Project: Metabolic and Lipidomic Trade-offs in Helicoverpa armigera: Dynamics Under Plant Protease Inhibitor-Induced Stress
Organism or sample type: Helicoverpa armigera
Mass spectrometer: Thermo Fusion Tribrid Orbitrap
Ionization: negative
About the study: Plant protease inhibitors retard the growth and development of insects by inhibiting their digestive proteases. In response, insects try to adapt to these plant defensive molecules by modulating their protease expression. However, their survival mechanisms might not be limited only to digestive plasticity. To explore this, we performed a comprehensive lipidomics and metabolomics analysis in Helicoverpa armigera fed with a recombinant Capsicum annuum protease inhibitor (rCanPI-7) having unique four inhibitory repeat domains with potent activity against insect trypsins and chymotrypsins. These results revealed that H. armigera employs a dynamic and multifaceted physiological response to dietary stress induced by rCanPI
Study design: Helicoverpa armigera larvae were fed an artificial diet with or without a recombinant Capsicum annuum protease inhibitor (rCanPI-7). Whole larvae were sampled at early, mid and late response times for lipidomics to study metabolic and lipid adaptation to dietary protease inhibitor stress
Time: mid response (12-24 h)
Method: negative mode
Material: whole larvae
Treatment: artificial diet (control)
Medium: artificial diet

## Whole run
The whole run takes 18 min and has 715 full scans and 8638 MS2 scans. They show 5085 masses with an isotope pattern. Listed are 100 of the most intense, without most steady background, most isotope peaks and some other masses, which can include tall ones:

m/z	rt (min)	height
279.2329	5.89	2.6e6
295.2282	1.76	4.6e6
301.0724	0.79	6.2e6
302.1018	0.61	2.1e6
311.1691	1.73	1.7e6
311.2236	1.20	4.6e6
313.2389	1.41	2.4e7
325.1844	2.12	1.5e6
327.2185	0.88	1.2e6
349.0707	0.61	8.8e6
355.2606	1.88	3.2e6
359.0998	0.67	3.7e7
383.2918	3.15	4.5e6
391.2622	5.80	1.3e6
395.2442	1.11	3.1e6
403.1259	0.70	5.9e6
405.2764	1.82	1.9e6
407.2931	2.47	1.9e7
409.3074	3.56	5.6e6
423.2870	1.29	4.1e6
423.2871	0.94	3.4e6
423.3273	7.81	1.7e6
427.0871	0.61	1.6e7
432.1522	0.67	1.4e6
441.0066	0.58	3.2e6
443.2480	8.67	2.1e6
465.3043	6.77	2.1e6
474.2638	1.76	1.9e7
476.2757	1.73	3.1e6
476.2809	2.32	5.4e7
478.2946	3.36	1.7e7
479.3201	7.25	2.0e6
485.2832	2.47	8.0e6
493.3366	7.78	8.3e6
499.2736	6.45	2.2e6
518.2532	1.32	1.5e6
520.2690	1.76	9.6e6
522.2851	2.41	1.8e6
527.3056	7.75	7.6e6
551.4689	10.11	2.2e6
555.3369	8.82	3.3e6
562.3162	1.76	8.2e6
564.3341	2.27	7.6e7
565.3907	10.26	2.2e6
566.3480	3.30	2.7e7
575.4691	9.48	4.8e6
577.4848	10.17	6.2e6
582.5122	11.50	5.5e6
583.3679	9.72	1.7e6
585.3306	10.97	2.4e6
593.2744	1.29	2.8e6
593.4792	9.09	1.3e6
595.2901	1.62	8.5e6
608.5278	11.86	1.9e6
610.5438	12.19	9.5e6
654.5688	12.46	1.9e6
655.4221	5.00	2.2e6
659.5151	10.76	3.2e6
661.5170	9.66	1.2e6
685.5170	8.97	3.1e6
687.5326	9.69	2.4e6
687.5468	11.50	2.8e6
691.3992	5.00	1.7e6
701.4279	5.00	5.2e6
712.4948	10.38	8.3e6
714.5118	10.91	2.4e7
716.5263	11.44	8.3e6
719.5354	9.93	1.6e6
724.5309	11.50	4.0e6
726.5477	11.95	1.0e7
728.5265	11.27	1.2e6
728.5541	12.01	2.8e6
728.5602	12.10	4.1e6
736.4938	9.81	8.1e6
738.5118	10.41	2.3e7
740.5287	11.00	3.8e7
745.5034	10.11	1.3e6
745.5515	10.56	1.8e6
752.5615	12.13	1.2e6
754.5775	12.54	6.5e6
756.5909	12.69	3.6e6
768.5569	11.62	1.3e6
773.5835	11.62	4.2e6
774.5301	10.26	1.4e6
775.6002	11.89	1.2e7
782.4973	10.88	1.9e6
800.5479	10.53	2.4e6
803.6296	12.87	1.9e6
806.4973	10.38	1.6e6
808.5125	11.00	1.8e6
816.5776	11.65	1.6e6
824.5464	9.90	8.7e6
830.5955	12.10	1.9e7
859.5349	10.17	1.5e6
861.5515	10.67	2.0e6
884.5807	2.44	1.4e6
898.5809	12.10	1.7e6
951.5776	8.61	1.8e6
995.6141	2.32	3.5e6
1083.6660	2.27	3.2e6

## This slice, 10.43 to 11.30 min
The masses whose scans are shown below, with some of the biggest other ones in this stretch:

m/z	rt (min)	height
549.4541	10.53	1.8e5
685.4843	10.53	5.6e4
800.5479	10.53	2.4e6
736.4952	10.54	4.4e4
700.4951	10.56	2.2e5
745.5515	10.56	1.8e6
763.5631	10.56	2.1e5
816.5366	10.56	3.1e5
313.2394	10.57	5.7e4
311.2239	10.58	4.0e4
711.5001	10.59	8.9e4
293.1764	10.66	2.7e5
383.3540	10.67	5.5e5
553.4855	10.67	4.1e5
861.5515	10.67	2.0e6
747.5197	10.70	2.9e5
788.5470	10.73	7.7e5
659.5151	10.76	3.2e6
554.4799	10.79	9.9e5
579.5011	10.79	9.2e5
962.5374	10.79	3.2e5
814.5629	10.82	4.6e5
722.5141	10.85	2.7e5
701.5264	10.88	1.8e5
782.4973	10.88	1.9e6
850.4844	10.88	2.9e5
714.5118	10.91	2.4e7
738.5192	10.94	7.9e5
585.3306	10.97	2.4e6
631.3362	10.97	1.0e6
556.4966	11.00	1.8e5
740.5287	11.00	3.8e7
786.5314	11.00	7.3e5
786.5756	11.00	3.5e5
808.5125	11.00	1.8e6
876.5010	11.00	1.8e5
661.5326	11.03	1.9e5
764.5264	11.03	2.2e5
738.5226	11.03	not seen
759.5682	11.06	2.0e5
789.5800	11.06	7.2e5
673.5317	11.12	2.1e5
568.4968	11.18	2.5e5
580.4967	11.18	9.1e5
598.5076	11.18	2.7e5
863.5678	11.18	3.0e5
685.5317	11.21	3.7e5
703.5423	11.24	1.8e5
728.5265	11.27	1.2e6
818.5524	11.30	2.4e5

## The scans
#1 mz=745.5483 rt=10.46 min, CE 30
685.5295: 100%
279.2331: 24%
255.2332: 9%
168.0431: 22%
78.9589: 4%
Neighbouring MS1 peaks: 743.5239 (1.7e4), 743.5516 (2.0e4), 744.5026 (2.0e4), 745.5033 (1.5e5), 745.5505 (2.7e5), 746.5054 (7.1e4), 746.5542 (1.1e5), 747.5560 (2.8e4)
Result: SM 34:2;O2, C39H77N2O6P, [M+HCOO]-; sphingomyelin by its class-specific fragments.
Peak formulas, by exact mass:
78.9589 O3P-
168.0431 C4H11NO4P-
255.2332 C16H31O2-
279.2331 C18H31O2-
685.5295 C38H74N2O6P-

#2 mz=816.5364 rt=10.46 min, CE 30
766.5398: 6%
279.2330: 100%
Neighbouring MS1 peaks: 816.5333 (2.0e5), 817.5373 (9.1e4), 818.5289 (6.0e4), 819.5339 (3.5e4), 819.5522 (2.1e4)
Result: Best ion formula, uncertain: C44H80ClNO8P-.
Peak formulas, by exact mass:
279.2330 C18H31O2-

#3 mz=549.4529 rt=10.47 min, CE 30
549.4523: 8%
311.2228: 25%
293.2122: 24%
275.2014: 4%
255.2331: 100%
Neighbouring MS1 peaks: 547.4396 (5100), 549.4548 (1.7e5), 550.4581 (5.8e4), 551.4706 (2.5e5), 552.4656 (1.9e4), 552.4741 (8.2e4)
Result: Composition C34H61O5-; not identified further. Likely class: Fatty Acyls.
Peak formulas, by exact mass:
255.2331 C16H31O2-
293.2122 C18H29O3-
311.2228 C18H31O4-
549.4523 precursor

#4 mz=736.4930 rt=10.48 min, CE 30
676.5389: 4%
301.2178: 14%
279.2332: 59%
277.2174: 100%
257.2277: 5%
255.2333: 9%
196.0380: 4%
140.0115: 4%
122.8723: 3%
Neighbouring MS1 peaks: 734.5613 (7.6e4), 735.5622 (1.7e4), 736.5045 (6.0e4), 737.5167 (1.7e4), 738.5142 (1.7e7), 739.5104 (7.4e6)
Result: [M-H]- of PE 18:2_18:3, C41H72NO8P (rule-based lipid annotation). Double-bond positions are not determined.
Peak formulas, by exact mass:
140.0115 C2H7NO4P-
255.2333 C16H31O2-
257.2277 C19H29-
277.2174 C18H29O2-
279.2332 C18H31O2-
301.2178 C20H29O2-

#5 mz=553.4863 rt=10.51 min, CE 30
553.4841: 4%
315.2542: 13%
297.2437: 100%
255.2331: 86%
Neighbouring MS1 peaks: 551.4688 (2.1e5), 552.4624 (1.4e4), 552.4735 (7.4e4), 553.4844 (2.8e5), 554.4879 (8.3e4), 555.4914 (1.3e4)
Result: Composition C34H65O5-; not identified further. Likely class: Fatty Acyls.
Peak formulas, by exact mass:
255.2331 C16H31O2-
297.2437 C18H33O3-
315.2542 C18H35O4-
553.4841 precursor

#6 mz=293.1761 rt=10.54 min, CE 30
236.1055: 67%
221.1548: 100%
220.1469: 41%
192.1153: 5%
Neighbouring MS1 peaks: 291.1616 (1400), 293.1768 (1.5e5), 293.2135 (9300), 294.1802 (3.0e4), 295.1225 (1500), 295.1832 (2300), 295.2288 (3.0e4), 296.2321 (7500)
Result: Precursor ion composition C17H25O4-; no structure assigned.
Peak formulas, by exact mass:
220.1469 C14H20O2-•
221.1548 C14H21O2-
236.1055 C13H16O4-•

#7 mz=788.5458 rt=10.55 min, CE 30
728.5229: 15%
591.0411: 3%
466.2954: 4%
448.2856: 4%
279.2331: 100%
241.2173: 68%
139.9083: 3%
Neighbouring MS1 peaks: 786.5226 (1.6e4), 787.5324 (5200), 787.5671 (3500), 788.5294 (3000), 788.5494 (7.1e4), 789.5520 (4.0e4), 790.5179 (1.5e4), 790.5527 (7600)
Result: The fragments point to phosphatidylcholine: PC 15:0_18:2, C41H78NO8P, [M+HCOO]-.
Peak formulas, by exact mass:
241.2173 C15H29O2-
279.2331 C18H31O2-
728.5229 C40H75NO8P-

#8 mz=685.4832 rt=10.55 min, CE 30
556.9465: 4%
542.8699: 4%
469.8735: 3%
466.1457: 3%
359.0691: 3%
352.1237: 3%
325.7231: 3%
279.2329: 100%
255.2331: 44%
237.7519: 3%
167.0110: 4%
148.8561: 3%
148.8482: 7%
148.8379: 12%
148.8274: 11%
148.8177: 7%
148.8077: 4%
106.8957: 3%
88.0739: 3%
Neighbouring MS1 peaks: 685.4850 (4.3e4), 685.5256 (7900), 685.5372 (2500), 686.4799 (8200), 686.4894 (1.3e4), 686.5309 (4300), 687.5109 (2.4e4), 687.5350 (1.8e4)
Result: Ion C38H70O8P-, likely [M-H]- of C38H71O8P; structure open. Likely class: Glycerophospholipids.
Peak formulas, by exact mass:
255.2331 C16H31O2-
279.2329 C18H31O2-

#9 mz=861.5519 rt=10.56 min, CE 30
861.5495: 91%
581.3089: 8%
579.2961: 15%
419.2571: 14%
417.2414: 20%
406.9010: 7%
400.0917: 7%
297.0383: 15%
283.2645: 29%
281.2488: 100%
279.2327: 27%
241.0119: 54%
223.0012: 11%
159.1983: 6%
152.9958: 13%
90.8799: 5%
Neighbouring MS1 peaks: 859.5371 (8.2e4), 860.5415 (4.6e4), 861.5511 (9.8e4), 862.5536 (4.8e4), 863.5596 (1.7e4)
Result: [M-H]- of PI 18:1_18:1, C45H83O13P (rule-based lipid annotation). Double-bond positions are not determined.
Peak formulas, by exact mass:
152.9958 C3H6O5P-
223.0012 C6H8O7P-
241.0119 C6H10O8P-
279.2327 C18H31O2-
281.2488 C18H33O2-
283.2645 C18H35O2-
297.0383 C9H14O9P-
417.2414 C21H38O6P-
419.2571 C21H40O6P-
579.2961 C27H48O11P-
581.3089 C27H50O11P-
861.5495 precursor

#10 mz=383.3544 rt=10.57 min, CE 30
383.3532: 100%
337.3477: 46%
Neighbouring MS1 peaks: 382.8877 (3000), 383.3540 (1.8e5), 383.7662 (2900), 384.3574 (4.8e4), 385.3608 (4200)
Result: Composition C24H47O3-; not identified further. Likely class: Fatty Acyls.
Peak formulas, by exact mass:
337.3477 C23H45O-
383.3532 precursor

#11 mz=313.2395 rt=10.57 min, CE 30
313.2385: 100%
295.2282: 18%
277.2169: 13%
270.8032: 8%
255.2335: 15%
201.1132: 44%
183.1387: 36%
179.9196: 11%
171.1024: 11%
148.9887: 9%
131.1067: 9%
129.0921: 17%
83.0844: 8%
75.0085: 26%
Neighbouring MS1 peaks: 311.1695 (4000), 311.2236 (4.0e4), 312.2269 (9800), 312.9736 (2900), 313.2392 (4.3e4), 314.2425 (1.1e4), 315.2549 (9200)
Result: Composition C18H33O4-; not identified further. Likely class: Fatty Acyls.
Peak formulas, by exact mass:
75.0085 C2H3O3-
129.0921 C7H13O2-
171.1024 C9H15O3-
183.1387 C11H19O2-
201.1132 C10H17O4-
255.2335 C16H31O2-
277.2169 C18H29O2-
295.2282 C18H31O3-
313.2385 precursor

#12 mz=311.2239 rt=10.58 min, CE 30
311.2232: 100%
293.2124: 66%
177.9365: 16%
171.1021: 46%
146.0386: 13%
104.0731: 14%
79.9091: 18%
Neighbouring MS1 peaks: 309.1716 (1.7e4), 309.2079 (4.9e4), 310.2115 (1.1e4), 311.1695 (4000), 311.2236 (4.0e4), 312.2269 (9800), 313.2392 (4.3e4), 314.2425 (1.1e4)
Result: Composition C18H31O4-; not identified further. Likely class: Fatty Acyls. May be an in-source fragment.
Peak formulas, by exact mass:
171.1021 C9H15O3-
293.2124 C18H29O3-
311.2232 precursor

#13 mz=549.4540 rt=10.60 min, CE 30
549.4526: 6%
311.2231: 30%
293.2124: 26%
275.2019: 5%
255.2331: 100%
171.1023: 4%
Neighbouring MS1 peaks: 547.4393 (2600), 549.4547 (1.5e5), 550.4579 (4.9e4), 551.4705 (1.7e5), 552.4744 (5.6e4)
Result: Composition C34H61O5-; not identified further.
Peak formulas, by exact mass:
171.1023 C9H15O3-
255.2331 C16H31O2-
275.2019 C18H27O2-
293.2124 C18H29O3-
311.2231 C18H31O4-
549.4526 precursor

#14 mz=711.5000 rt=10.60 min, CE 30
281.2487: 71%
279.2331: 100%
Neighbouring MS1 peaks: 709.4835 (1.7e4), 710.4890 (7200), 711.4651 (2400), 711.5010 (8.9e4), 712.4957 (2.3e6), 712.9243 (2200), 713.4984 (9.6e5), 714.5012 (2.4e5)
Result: Ion C40H72O8P-, likely [M-H]- of C40H73O8P; structure open. Likely class: Glycerophospholipids.
Peak formulas, by exact mass:
279.2331 C18H31O2-
281.2487 C18H33O2-
Candidates for C40H73O8P [M-H]-, with the chance of each:
0.10 CCCCCC=CCC=CCCCCCCCC(=O)OCC(COP(=O)(O)OC)OC(=O)CCCCCCCC=CCCCCCCCC (in silico)
0.04 CCCCCC=CCC=CCCCCCCCCCC(=O)OC(COC(=O)CCCCCCCC=CCCCCCC)COP(=O)(O)OC
0.03 CCCCCC=CCC=CCCCCCCCC(=O)OC(COC(=O)CCCCCCCC=CCCCCCCC)COP(=O)(O)OCC
0.83 none of these

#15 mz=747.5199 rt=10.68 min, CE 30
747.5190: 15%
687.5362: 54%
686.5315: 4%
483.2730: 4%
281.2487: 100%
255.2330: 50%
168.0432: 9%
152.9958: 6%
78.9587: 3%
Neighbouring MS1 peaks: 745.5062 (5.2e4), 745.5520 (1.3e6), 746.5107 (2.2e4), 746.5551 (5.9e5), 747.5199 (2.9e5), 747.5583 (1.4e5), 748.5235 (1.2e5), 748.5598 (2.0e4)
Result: phosphatidylglycerol (or its isomer BMP); PG 16:0_18:1; C40H77O10P; [M-H]-.
Peak formulas, by exact mass:
152.9958 C3H6O5P-
255.2330 C16H31O2-
281.2487 C18H33O2-
747.5190 precursor

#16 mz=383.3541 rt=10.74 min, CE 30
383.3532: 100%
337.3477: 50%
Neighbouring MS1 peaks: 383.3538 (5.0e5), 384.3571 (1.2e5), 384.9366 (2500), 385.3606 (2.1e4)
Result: Composition C24H47O3-; not identified further. Likely class: Fatty Acyls.
Peak formulas, by exact mass:
337.3477 C23H45O-
383.3532 precursor

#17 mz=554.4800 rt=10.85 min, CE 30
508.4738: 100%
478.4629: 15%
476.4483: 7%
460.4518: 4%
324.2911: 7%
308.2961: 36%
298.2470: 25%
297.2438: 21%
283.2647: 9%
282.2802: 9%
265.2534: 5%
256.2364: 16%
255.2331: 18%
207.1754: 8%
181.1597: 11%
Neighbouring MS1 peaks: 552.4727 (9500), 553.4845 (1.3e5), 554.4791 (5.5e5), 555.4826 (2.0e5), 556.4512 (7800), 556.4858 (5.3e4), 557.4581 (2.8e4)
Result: Composition C33H64NO5-; not identified further. Likely class: Sphingolipids.
Peak formulas, by exact mass:
181.1597 C12H21O-
207.1754 C14H23O-
255.2331 C16H31O2-
265.2534 C18H33O-
282.2802 C18H36NO-
283.2647 C18H35O2-
297.2438 C18H33O3-
308.2961 C20H38NO-
324.2911 C20H38NO2-
476.4483 C31H58NO2-
478.4629 C31H60NO2-
508.4738 C32H62NO3-

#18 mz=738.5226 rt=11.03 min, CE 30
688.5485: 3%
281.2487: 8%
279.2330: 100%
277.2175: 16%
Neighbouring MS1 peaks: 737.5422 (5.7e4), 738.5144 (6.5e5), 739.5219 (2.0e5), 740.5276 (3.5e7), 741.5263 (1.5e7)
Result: Tentative formulas, best first: C47H68N3O4-, score 0.14.

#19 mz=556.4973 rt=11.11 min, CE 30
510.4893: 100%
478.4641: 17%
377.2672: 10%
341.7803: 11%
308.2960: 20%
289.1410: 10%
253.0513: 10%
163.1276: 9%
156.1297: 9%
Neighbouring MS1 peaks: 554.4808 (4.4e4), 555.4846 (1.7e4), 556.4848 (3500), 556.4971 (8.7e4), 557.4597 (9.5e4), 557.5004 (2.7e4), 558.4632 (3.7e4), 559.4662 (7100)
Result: Composition C33H66NO5-; not identified further. Likely class: Sphingolipids.
Peak formulas, by exact mass:
308.2960 C20H38NO-
478.4641 C31H60NO2-
510.4893 C32H64NO3-

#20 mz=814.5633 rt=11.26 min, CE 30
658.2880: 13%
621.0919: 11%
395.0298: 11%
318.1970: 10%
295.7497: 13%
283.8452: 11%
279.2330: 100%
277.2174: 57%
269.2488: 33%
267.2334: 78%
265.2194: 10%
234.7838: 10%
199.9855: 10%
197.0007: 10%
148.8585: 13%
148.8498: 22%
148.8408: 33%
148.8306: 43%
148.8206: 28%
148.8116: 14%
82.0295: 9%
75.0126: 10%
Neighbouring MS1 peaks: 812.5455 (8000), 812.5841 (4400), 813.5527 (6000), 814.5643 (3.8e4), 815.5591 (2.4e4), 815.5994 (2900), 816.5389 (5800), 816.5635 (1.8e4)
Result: Best ion formula, uncertain: C44H81NO10P-. Another ion of the same compound would help confirm this.
Peak formulas, by exact mass:
82.0295 C4H4NO-
197.0007 C8H6O4P-
267.2334 C17H31O2-
269.2488 C17H33O2-
277.2174 C18H29O2-
279.2330 C18H31O2-

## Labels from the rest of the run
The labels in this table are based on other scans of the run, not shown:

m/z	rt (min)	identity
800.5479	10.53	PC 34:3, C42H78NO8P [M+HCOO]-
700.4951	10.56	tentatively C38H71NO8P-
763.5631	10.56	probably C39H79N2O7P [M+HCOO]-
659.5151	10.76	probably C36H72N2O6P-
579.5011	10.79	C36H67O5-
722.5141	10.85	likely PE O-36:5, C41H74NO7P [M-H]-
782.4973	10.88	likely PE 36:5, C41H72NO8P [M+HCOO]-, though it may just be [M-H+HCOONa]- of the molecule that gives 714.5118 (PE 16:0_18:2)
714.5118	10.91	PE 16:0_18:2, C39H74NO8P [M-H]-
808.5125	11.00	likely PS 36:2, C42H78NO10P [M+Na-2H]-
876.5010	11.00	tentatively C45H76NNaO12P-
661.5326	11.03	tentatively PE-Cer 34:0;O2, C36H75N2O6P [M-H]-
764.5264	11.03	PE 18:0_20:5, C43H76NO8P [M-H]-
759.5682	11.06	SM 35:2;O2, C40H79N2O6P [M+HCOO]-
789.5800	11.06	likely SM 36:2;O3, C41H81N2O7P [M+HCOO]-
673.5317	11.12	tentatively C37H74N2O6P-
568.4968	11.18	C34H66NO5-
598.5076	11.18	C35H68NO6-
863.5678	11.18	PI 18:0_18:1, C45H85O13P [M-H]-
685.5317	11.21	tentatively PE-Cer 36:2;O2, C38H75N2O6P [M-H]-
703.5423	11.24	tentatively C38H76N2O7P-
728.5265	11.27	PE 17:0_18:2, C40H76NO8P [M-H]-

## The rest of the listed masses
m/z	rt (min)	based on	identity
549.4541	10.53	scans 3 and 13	C34H61O5-
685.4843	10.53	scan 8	probably C38H71O8P [M-H]-
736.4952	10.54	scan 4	PE 18:2_18:3, C41H72NO8P [M-H]-
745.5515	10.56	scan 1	SM 34:2;O2, C39H77N2O6P [M+HCOO]-
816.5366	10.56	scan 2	tentatively C44H80ClNO8P-
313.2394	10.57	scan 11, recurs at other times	C18H33O4- (perhaps background, or a peak's tail)
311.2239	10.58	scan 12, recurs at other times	C18H31O4- (perhaps background, or a peak's tail)
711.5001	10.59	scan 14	probably C40H73O8P [M-H]-
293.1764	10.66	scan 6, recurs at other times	C17H25O4- (perhaps background, or a peak's tail)
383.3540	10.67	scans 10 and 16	C24H47O3-
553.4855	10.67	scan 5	C34H65O5-
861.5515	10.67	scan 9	PI 18:1_18:1, C45H83O13P [M-H]-
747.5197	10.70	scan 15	PG 16:0_18:1 or its isomer BMP, C40H77O10P [M-H]-
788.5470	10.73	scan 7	PC 15:0_18:2, C41H78NO8P [M+HCOO]-
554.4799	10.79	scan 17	C33H64NO5-
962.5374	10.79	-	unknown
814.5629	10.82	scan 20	tentatively C44H81NO10P-
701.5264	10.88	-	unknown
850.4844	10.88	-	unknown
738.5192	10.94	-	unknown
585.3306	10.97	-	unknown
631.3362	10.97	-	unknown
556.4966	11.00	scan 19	C33H66NO5-
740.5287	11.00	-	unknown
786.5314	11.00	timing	probably [M-H]- of the molecule that gives 808.5125 (likely PS 36:2)
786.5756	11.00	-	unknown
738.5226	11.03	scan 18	unknown
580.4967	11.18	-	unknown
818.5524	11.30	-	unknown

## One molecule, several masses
- At 11.00 min, 2 masses probably come from one molecule, likely PS 36:2 (C42H78NO10P): 808.5125 [M+Na-2H]- and 786.5314 [M-H]-.